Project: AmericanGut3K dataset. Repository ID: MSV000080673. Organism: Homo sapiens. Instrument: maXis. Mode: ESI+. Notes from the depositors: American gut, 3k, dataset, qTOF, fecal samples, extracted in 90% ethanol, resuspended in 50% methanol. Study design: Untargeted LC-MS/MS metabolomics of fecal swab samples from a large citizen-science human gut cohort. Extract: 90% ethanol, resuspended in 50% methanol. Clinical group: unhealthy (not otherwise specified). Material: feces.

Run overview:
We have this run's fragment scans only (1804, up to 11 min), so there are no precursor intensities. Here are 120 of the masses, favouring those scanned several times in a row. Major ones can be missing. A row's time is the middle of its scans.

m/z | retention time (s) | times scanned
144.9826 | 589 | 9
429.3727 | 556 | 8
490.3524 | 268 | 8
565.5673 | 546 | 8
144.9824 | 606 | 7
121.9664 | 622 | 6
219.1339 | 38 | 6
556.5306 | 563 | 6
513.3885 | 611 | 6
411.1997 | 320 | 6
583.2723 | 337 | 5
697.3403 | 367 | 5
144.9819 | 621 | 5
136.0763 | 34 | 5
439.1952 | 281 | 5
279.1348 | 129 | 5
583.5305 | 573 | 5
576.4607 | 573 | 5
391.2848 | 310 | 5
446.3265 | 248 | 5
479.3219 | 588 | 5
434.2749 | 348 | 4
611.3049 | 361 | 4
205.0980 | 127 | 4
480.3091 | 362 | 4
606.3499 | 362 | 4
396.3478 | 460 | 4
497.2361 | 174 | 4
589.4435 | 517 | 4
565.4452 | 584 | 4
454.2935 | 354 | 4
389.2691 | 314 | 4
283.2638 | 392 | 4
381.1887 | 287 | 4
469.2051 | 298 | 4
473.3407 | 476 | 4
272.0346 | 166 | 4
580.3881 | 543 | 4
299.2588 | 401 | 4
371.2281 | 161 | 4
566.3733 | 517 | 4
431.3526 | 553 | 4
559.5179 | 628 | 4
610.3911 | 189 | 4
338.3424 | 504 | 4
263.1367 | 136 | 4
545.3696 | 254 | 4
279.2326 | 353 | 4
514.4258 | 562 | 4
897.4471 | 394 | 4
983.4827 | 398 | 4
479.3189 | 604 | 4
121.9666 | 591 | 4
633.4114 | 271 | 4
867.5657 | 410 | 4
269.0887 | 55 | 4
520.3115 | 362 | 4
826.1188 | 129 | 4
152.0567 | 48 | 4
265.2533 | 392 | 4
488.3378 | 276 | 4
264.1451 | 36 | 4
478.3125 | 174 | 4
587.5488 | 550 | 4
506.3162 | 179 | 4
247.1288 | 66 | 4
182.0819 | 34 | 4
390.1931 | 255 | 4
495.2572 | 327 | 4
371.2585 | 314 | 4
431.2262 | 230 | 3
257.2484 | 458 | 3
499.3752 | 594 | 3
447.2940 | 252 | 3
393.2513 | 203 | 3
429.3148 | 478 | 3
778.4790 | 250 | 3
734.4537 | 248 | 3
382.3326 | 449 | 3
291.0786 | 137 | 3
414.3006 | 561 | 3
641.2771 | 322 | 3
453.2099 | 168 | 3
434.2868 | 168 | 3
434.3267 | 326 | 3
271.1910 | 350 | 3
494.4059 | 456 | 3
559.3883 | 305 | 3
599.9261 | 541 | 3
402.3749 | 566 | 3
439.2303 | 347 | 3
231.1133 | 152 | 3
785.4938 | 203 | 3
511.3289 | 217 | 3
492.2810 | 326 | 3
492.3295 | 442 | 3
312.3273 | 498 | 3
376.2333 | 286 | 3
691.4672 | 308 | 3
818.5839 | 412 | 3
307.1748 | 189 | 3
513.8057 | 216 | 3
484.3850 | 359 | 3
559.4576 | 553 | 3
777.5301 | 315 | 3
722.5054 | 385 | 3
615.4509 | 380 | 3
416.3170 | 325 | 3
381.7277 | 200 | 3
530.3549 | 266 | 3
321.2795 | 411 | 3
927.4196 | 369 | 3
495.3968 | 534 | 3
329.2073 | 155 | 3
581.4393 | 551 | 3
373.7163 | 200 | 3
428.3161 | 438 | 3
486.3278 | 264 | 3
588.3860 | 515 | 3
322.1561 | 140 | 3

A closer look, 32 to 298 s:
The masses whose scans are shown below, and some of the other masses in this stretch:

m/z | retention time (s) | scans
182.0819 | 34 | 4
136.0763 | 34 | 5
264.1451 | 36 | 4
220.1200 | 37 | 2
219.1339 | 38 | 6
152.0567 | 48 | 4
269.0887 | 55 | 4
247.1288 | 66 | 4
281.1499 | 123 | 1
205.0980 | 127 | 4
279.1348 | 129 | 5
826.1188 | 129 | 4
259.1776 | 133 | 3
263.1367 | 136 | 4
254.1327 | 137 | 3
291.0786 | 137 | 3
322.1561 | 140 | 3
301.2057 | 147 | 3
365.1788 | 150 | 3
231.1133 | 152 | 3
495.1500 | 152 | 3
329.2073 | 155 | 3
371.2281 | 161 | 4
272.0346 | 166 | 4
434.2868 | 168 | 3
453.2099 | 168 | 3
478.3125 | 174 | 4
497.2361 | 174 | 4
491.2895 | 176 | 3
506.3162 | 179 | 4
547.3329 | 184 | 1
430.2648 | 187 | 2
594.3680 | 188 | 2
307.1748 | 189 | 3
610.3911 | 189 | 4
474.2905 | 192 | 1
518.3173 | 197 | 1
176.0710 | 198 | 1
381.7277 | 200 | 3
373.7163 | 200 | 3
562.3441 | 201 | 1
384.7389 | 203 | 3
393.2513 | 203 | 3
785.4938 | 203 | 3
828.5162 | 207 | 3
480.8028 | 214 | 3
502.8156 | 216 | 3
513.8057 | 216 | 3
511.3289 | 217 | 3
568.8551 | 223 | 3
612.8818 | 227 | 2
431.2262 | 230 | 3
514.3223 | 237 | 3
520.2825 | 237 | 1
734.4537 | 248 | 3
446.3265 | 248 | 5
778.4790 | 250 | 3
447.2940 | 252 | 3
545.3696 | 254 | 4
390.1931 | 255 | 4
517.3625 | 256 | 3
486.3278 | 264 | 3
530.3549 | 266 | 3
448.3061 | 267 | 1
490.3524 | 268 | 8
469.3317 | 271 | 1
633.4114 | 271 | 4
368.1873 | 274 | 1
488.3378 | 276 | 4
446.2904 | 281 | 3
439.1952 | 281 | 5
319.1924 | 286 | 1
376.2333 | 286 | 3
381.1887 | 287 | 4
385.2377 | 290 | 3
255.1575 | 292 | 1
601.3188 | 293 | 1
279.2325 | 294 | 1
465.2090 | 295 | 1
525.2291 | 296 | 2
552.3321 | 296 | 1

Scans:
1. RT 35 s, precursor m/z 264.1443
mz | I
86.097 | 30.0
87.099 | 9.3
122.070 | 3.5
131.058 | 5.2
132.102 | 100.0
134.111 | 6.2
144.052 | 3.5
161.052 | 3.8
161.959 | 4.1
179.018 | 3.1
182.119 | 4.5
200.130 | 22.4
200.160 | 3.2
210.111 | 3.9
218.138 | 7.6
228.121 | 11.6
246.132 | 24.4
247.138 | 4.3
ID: Likely formula C11H21NO6 ([M+H]+, ion C11H22NO6+). Likely class: Carboxylic acids and derivatives.
Peak formulas, by exact mass: 218.138 C10H20NO4+; 200.130 C10H18NO3+; 182.119 C10H16NO2+; 132.102 C6H14NO2+; 86.097 C5H12N+
Possible structures for C11H21NO6 [M+H]+ (probability): CC(C)CC(NCC(=O)C(O)C(O)CO)C(=O)O 0.08; CC(C)CC(NC1OC(CO)C(O)C1O)C(=O)O (in silico) 0.03; CC(C)CC(NC(=O)CC(O)C(O)CO)C(=O)O (in silico) 0.03; not listed 0.86

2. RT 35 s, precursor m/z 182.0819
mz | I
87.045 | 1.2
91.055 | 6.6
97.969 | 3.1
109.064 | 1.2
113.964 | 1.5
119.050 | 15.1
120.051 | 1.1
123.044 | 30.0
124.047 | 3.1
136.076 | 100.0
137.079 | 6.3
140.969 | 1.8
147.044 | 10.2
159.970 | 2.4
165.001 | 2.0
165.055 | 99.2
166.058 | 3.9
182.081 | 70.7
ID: [M+H]+, C9H11NO3, OC(=O)C(N)Cc1ccc(O)cc1, Tyrosine [level 2]. Class: Organic acids and derivatives / Carboxylic acids and derivatives.
Peak formulas, by exact mass: 182.081 precursor; 165.055 C9H9O3+; 147.044 C9H7O2+; 136.076 C8H10NO+; 123.044 C7H7O2+; 119.050 C8H7O+; 91.055 C7H7+

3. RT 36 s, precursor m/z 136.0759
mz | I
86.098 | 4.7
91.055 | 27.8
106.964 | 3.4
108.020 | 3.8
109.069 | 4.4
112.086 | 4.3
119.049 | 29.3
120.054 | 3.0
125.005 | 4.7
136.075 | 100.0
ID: Ion formula C8H10NO+; adduct and structure open. Possibly formed in the source.
Peak formulas, by exact mass: 136.075 precursor; 119.049 C8H7O+; 91.055 C7H7+

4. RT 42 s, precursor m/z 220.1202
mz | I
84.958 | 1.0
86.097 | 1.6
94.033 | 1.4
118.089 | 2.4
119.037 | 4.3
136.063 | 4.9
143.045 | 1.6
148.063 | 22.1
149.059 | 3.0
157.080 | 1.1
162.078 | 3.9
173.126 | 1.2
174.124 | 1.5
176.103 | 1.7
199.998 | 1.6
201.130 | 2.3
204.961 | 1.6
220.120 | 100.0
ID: Likely formula C10H13N5O ([M+H]+, ion C10H14N5O+).
Peak formulas, by exact mass: 220.120 precursor; 162.078 C7H8N5+; 149.059 C7H7N3O+•; 148.063 C6H6N5+; 136.063 C5H6N5+; 119.037 C7H5NO+•
Possible structures for C10H13N5O [M+H]+ (probability): Zeatin, CC(=CCNc1nc[nH]c2ncnc1-2)CO 0.35; not listed 0.65

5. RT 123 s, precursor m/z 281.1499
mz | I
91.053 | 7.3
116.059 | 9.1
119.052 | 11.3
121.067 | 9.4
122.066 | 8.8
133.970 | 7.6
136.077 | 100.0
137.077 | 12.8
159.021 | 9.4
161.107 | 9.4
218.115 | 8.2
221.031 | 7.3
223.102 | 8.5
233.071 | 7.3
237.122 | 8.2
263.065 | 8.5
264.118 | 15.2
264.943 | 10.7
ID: Likely formula C14H20N2O4 ([M+H]+, ion C14H21N2O4+). Likely class: Carboxylic acids and derivatives.
Peak formulas, by exact mass: 161.107 C10H13N2+; 136.077 C8H10NO+
Possible structures for C14H20N2O4 [M+H]+ (probability): Tyrosyl-Valine, CC(C)C(NC(=O)C(N)Cc1ccc(O)cc1)C(=O)O 0.22; CCCC(NC(=O)C(N)Cc1ccc(O)cc1)C(=O)O (in silico) 0.08; not listed 0.70

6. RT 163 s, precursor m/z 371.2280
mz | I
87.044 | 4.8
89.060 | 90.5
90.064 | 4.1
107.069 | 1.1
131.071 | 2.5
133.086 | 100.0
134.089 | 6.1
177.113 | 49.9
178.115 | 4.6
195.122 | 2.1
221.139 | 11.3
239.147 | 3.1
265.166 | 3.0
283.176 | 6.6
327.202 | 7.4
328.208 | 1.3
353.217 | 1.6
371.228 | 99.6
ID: Ion formula C16H35O9+; adduct and structure open. Likely class: Organooxygen compounds.
Peak formulas, by exact mass: 371.228 precursor; 327.202 C14H31O8+; 283.176 C12H27O7+; 221.139 C10H21O5+; 177.113 C8H17O4+; 89.060 C4H9O2+; 87.044 C4H7O2+

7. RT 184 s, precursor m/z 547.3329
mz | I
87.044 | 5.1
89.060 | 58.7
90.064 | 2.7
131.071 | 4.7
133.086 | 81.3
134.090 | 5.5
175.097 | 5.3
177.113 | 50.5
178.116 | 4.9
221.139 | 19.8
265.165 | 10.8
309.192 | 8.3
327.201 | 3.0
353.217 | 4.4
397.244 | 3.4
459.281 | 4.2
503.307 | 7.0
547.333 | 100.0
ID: Ion formula C24H51O13+; adduct and structure open.
Peak formulas, by exact mass: 547.333 precursor; 503.307 C22H47O12+; 459.281 C20H43O11+; 397.244 C18H37O9+; 353.217 C16H33O8+; 309.192 C14H29O7+; 265.165 C12H25O6+; 221.139 C10H21O5+; 177.113 C8H17O4+; 175.097 C8H15O4+; 131.071 C6H11O3+; 89.060 C4H9O2+; 87.044 C4H7O2+

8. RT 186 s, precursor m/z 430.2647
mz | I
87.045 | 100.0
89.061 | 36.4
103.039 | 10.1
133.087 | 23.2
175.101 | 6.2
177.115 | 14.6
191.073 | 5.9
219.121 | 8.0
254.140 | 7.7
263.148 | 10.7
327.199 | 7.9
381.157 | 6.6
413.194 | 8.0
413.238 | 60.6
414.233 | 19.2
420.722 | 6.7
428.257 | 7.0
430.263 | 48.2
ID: Likely formula C18H36O10 ([M+NH4]+, ion C18H40NO10+).
Peak formulas, by exact mass: 414.233 C17H36NO10+; 413.238 C18H37O10+; 177.115 C11H15NO+•; 103.039 C4H7O3+; 89.061 C4H9O2+; 87.045 C4H7O2+
Possible structures for C18H36O10 [M+NH4]+ (probability): CC(=O)OCCOCCOCCOCCOCCOCCOCCOCCO (in silico) 0.20; not listed 0.80

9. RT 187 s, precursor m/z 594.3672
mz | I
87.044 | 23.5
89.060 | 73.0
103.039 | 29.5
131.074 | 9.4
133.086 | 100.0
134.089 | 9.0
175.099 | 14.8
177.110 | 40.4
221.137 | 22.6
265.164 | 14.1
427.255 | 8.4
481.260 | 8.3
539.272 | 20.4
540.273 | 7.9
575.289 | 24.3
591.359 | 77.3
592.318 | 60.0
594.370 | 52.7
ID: Likely formula C25H52O14 ([M+NH4]+, ion C25H56NO14+). Likely class: Organooxygen compounds.
Peak formulas, by exact mass: 594.370 precursor; 265.164 C12H25O6+; 175.099 C11H13NO+•; 103.039 C4H7O3+; 89.060 C4H9O2+; 87.044 C4H7O2+

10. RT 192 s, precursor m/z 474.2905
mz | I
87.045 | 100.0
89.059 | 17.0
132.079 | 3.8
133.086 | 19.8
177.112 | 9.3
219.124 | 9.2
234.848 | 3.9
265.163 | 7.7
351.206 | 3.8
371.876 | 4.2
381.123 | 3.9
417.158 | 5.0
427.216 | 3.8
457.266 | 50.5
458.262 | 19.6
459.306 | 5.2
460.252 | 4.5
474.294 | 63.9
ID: Likely formula C20H40O11 ([M+NH4]+, ion C20H44NO11+). Likely class: Organooxygen compounds.
Peak formulas, by exact mass: 474.294 precursor; 458.262 C19H40NO11+; 457.266 C20H41O11+; 265.163 C12H25O6+; 219.124 C10H19O5+; 177.112 C8H17O4+; 89.059 C4H9O2+; 87.045 C4H7O2+
Possible structures for C20H40O11 [M+NH4]+ (probability): CC(=O)OCCOCCOCCOCCOCCOCCOCCOCCOCCO (in silico) 0.20; not listed 0.80

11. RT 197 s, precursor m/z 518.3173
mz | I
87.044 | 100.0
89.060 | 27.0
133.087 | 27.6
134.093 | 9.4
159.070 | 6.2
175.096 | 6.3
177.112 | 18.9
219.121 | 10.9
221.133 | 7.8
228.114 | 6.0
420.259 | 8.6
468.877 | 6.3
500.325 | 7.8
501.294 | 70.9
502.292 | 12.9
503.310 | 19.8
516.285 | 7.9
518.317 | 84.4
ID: Likely formula C22H44O12 ([M+NH4]+, ion C22H48NO12+).
Peak formulas, by exact mass: 518.317 precursor; 501.294 C22H45O12+; 420.259 C20H38NO8+; 221.133 C17H17+; 177.112 C8H17O4+; 175.096 C8H15O4+; 89.060 C4H9O2+; 87.044 C4H7O2+
Possible structures for C22H44O12 [M+NH4]+ (probability): CC(=O)OCCOCCOCCOCCOCCOCCOCCOCCOCCOCCO (in silico) 0.11; COC(=O)CCOCCOCCOCCOCCOCCOCCOCCOCCOCCO 0.08; not listed 0.81

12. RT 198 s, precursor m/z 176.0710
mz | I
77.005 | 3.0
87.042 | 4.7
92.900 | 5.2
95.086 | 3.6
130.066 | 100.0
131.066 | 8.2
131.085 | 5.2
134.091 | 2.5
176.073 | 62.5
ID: Losses from the precursor: CH2O2 to 130.066. Fragments with one fitting formula: 130.066 C9H8N+. Possible markers: 130.066 (indole methylene). Ranked ion formulas (unconfirmed): C10H10NO2+, score 0.94. Top candidate: [M+H]+ of C10H9NO2. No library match.

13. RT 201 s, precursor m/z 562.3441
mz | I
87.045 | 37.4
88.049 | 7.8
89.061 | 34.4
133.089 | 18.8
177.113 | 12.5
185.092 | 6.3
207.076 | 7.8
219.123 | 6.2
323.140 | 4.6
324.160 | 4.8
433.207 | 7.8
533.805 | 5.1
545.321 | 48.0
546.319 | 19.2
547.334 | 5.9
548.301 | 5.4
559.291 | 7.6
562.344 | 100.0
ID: Ion formula C24H52NO13+; adduct and structure open.
Peak formulas, by exact mass: 562.344 precursor; 545.321 C24H49O13+; 219.123 C10H19O5+; 177.113 C8H17O4+; 89.061 C4H9O2+; 87.045 C4H7O2+

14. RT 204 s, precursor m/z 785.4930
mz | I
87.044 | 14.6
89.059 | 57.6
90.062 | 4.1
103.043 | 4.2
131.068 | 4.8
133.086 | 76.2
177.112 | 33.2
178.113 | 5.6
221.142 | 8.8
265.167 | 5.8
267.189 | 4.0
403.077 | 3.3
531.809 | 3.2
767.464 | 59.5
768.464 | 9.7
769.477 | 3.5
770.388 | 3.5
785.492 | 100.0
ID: Tentatively HO-PEG17-OH, OCCOCCOCCOCCOCCOCCOCCOCCOCCOCCOCCOCCOCCOCCOCCOCCOCCO (C34H70O18, [M+NH4]+). The selected precursor is its M+1 isotope peak.

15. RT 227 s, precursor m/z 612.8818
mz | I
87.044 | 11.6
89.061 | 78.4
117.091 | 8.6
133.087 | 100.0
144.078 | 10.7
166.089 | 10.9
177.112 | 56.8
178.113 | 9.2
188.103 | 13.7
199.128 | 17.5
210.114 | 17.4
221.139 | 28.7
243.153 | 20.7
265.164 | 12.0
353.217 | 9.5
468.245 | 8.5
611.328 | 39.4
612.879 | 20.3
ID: Fragments with one fitting formula: 89.061 C4H9O2+, 87.044 C4H7O2+. Possible markers: 89.061 (polyethylene glycol unit). Formula: undetermined. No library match.

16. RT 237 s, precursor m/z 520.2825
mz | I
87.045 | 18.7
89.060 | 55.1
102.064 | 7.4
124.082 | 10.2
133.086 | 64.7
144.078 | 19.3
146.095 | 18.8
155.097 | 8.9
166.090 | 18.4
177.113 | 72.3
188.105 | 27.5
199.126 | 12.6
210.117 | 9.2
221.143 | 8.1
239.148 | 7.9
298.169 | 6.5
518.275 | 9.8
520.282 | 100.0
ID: Fragments with one fitting formula: 89.060 C4H9O2+. Possible markers: 89.060 (polyethylene glycol unit). Formula: undetermined. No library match.

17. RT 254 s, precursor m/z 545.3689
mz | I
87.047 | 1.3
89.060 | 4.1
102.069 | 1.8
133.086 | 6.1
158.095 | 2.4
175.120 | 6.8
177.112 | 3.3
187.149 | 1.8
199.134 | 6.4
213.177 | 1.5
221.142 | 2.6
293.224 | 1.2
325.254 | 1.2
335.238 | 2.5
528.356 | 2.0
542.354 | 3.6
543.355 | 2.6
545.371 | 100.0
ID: Tentative composition C29H53O9+. This scan alone may not settle the call.

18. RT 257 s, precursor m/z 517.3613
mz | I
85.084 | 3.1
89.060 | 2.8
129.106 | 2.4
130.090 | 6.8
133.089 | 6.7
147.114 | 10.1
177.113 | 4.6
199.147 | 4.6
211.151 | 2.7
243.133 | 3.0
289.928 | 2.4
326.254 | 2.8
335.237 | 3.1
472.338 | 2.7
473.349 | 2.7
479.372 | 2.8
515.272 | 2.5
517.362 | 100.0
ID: Tentative composition C30H49N2O5+. This scan alone may not settle the call.
Peak formulas, by exact mass: 517.362 precursor; 473.349 C29H47NO4+•; 243.133 C11H19N2O4+; 199.147 C15H19+; 147.114 C6H15N2O2+

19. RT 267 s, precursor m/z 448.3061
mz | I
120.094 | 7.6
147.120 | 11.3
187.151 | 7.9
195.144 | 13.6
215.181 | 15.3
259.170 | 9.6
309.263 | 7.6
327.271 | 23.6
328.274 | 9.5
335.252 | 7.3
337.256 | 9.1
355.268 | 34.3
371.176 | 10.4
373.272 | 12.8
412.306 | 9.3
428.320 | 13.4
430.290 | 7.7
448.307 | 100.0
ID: Ion formula C26H42NO5+; adduct and structure open. This scan alone may not settle the call.

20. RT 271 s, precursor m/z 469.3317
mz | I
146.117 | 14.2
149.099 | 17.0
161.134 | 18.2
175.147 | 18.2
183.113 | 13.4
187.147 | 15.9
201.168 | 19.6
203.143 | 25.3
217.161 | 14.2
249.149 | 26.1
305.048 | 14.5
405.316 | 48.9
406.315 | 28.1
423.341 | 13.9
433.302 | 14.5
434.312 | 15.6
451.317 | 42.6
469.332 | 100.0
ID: Ion formula C30H45O4+; adduct and structure open. This scan alone may not settle the call.

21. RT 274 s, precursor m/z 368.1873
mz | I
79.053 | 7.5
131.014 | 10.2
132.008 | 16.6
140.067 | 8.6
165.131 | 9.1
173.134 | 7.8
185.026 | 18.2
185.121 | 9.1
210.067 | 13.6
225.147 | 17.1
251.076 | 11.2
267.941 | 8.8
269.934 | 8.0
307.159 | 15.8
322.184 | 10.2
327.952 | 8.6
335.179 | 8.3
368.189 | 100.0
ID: Tentative composition C19H30NO4S+. This scan alone may not settle the call.

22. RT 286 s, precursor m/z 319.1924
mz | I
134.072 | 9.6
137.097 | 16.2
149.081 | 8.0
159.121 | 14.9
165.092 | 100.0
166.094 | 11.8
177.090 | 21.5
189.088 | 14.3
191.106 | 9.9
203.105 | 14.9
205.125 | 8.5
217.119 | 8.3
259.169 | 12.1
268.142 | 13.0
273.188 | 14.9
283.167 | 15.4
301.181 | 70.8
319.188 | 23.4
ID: Likely formula C19H26O4 ([M+H]+, ion C19H27O4+).
Peak formulas, by exact mass: 319.188 precursor; 301.181 C19H25O3+; 259.169 C17H23O2+; 191.106 C12H15O2+; 177.090 C11H13O2+; 165.092 C10H13O2+; 149.081 C6H13O4+; 137.097 C9H13O+

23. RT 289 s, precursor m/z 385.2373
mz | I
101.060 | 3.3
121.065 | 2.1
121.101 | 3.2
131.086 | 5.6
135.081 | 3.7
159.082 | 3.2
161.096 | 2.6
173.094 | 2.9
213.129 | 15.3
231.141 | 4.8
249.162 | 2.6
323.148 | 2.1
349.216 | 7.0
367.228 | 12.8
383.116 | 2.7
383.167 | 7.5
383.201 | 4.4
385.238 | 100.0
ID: Tentative composition C24H33O4+.
Peak formulas, by exact mass: 385.238 precursor; 367.228 C24H31O3+; 349.216 C24H29O2+; 213.129 C15H17O+; 161.096 C11H13O+; 159.082 C11H11O+; 135.081 C9H11O+; 131.086 C10H11+; 121.101 C9H13+; 121.065 C8H9O+; 101.060 C5H9O2+

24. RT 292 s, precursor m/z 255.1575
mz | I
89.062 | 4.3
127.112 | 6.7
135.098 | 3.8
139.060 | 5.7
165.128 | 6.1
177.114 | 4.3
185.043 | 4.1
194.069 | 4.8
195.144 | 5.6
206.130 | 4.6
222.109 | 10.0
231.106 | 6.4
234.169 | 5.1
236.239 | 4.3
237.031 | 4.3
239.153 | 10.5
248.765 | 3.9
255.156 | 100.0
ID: Tentative composition C12H24NaO4+. This scan alone may not settle the call.

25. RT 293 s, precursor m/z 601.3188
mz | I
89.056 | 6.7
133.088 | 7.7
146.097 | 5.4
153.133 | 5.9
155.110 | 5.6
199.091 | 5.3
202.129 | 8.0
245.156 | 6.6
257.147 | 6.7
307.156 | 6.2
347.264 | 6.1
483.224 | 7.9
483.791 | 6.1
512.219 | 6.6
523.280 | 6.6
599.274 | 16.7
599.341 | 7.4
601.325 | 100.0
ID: Fragments with one fitting formula: 146.097 C10H12N+. Formula: undetermined. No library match.

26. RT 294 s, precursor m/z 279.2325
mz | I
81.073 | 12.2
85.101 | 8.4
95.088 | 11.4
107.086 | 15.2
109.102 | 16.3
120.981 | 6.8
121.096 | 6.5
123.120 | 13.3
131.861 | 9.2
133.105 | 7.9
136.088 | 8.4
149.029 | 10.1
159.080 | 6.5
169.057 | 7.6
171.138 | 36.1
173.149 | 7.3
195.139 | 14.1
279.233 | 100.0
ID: Likely formula C18H30O2 ([M+H]+, ion C18H31O2+).

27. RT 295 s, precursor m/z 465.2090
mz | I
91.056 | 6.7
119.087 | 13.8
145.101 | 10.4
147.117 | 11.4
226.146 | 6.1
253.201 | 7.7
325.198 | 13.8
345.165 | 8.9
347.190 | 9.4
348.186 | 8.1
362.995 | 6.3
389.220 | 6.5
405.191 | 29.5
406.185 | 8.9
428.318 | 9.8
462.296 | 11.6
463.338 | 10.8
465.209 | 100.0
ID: Tentative composition C22H34NaO9+. This scan alone may not settle the call.

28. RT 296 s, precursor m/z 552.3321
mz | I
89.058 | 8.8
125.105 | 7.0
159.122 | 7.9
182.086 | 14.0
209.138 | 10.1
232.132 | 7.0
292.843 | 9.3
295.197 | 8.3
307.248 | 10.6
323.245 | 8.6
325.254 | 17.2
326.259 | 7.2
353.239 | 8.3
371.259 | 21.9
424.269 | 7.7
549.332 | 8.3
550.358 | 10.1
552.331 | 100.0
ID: Tentative composition C33H46NO6+. This scan alone may not settle the call.

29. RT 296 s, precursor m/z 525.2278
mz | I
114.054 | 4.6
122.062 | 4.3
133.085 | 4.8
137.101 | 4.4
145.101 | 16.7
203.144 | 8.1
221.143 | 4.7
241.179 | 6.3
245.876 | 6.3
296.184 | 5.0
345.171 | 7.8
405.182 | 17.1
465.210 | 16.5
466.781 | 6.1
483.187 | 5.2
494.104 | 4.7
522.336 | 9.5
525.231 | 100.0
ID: Tentative composition C24H38NaO11+. This scan alone may not settle the call.

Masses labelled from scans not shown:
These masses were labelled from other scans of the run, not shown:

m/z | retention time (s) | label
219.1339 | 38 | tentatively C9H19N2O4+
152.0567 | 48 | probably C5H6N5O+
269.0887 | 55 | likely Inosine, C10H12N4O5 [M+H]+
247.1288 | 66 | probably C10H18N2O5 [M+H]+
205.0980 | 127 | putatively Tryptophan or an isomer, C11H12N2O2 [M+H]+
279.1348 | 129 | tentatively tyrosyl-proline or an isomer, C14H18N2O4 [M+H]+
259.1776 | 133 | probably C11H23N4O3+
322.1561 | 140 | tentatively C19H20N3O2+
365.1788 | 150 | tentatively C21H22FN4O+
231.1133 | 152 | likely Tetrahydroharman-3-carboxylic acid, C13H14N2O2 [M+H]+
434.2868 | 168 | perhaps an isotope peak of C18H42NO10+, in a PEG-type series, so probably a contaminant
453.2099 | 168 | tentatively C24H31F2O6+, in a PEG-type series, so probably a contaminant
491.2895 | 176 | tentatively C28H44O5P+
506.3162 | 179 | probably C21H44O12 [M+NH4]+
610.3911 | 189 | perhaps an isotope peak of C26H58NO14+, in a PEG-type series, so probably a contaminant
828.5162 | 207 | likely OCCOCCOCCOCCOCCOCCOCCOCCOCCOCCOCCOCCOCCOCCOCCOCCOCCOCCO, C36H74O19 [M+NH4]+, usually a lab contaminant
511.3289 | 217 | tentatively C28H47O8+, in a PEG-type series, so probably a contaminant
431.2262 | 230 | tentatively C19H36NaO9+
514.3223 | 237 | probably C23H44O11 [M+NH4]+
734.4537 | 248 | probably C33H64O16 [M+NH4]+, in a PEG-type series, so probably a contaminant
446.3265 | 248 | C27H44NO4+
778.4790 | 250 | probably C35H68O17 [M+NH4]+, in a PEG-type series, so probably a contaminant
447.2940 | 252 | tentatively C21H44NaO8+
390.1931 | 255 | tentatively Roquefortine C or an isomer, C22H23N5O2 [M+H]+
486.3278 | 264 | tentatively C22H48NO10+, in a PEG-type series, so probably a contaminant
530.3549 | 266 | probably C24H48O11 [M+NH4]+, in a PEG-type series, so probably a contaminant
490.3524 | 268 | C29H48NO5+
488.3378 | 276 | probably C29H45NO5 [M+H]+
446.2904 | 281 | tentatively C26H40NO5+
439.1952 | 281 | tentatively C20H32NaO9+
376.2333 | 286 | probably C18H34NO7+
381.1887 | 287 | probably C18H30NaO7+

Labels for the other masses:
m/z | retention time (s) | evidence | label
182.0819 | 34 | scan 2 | putatively Tyrosine, C9H11NO3 [M+H]+
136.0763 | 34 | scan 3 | C8H10NO+
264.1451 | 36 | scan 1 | probably C11H21NO6 [M+H]+
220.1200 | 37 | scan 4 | probably C10H13N5O [M+H]+
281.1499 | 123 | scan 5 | probably C14H20N2O4 [M+H]+
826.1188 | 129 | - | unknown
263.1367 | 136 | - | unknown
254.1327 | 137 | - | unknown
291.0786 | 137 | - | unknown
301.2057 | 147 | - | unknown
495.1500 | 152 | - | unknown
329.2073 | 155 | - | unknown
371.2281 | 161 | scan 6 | C16H35O9+
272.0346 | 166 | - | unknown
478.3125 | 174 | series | likely a PEG-type polymer or detergent, in a series with steps of C2H4O
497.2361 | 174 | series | likely a PEG-type polymer or detergent, in a series with steps of C2H4O
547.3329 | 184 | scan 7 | C24H51O13+
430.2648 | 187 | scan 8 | probably C18H36O10 [M+NH4]+
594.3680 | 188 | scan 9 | probably C25H52O14 [M+NH4]+
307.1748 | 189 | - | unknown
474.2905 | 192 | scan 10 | probably C20H40O11 [M+NH4]+
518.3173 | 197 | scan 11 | probably C22H44O12 [M+NH4]+
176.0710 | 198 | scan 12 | unknown
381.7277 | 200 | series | likely a PEG-type polymer or detergent, in a series with steps of C2H4O
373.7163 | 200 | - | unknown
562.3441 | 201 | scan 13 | C24H52NO13+
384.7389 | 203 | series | likely a PEG-type polymer or detergent, in a series with steps of C2H4O
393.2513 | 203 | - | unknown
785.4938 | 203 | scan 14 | perhaps an isotope peak of C34H74NO18+
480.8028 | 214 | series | likely a PEG-type polymer or detergent, in a series with steps of C2H4O
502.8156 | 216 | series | likely a PEG-type polymer or detergent, in a series with steps of C2H4O
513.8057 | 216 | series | likely a PEG-type polymer or detergent, in a series with steps of C2H4O
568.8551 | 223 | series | likely a PEG-type polymer or detergent, in a series with steps of C2H4O
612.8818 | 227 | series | likely a PEG-type polymer or detergent, in a series with steps of C2H4O
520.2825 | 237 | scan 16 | unknown
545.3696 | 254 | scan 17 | tentatively C29H53O9+
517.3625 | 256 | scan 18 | tentatively C30H49N2O5+
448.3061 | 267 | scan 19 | probably C26H42NO5+
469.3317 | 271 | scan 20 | probably C30H45O4+
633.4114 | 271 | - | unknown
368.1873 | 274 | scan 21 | tentatively C19H30NO4S+
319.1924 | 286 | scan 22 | probably C19H26O4 [M+H]+
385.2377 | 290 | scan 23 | tentatively C24H33O4+
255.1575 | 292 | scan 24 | tentatively C12H24NaO4+
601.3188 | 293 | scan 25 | unknown
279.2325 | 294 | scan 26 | probably C18H30O2 [M+H]+
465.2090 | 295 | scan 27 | tentatively C22H34NaO9+
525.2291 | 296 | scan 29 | tentatively C24H38NaO11+
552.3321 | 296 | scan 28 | tentatively C33H46NO6+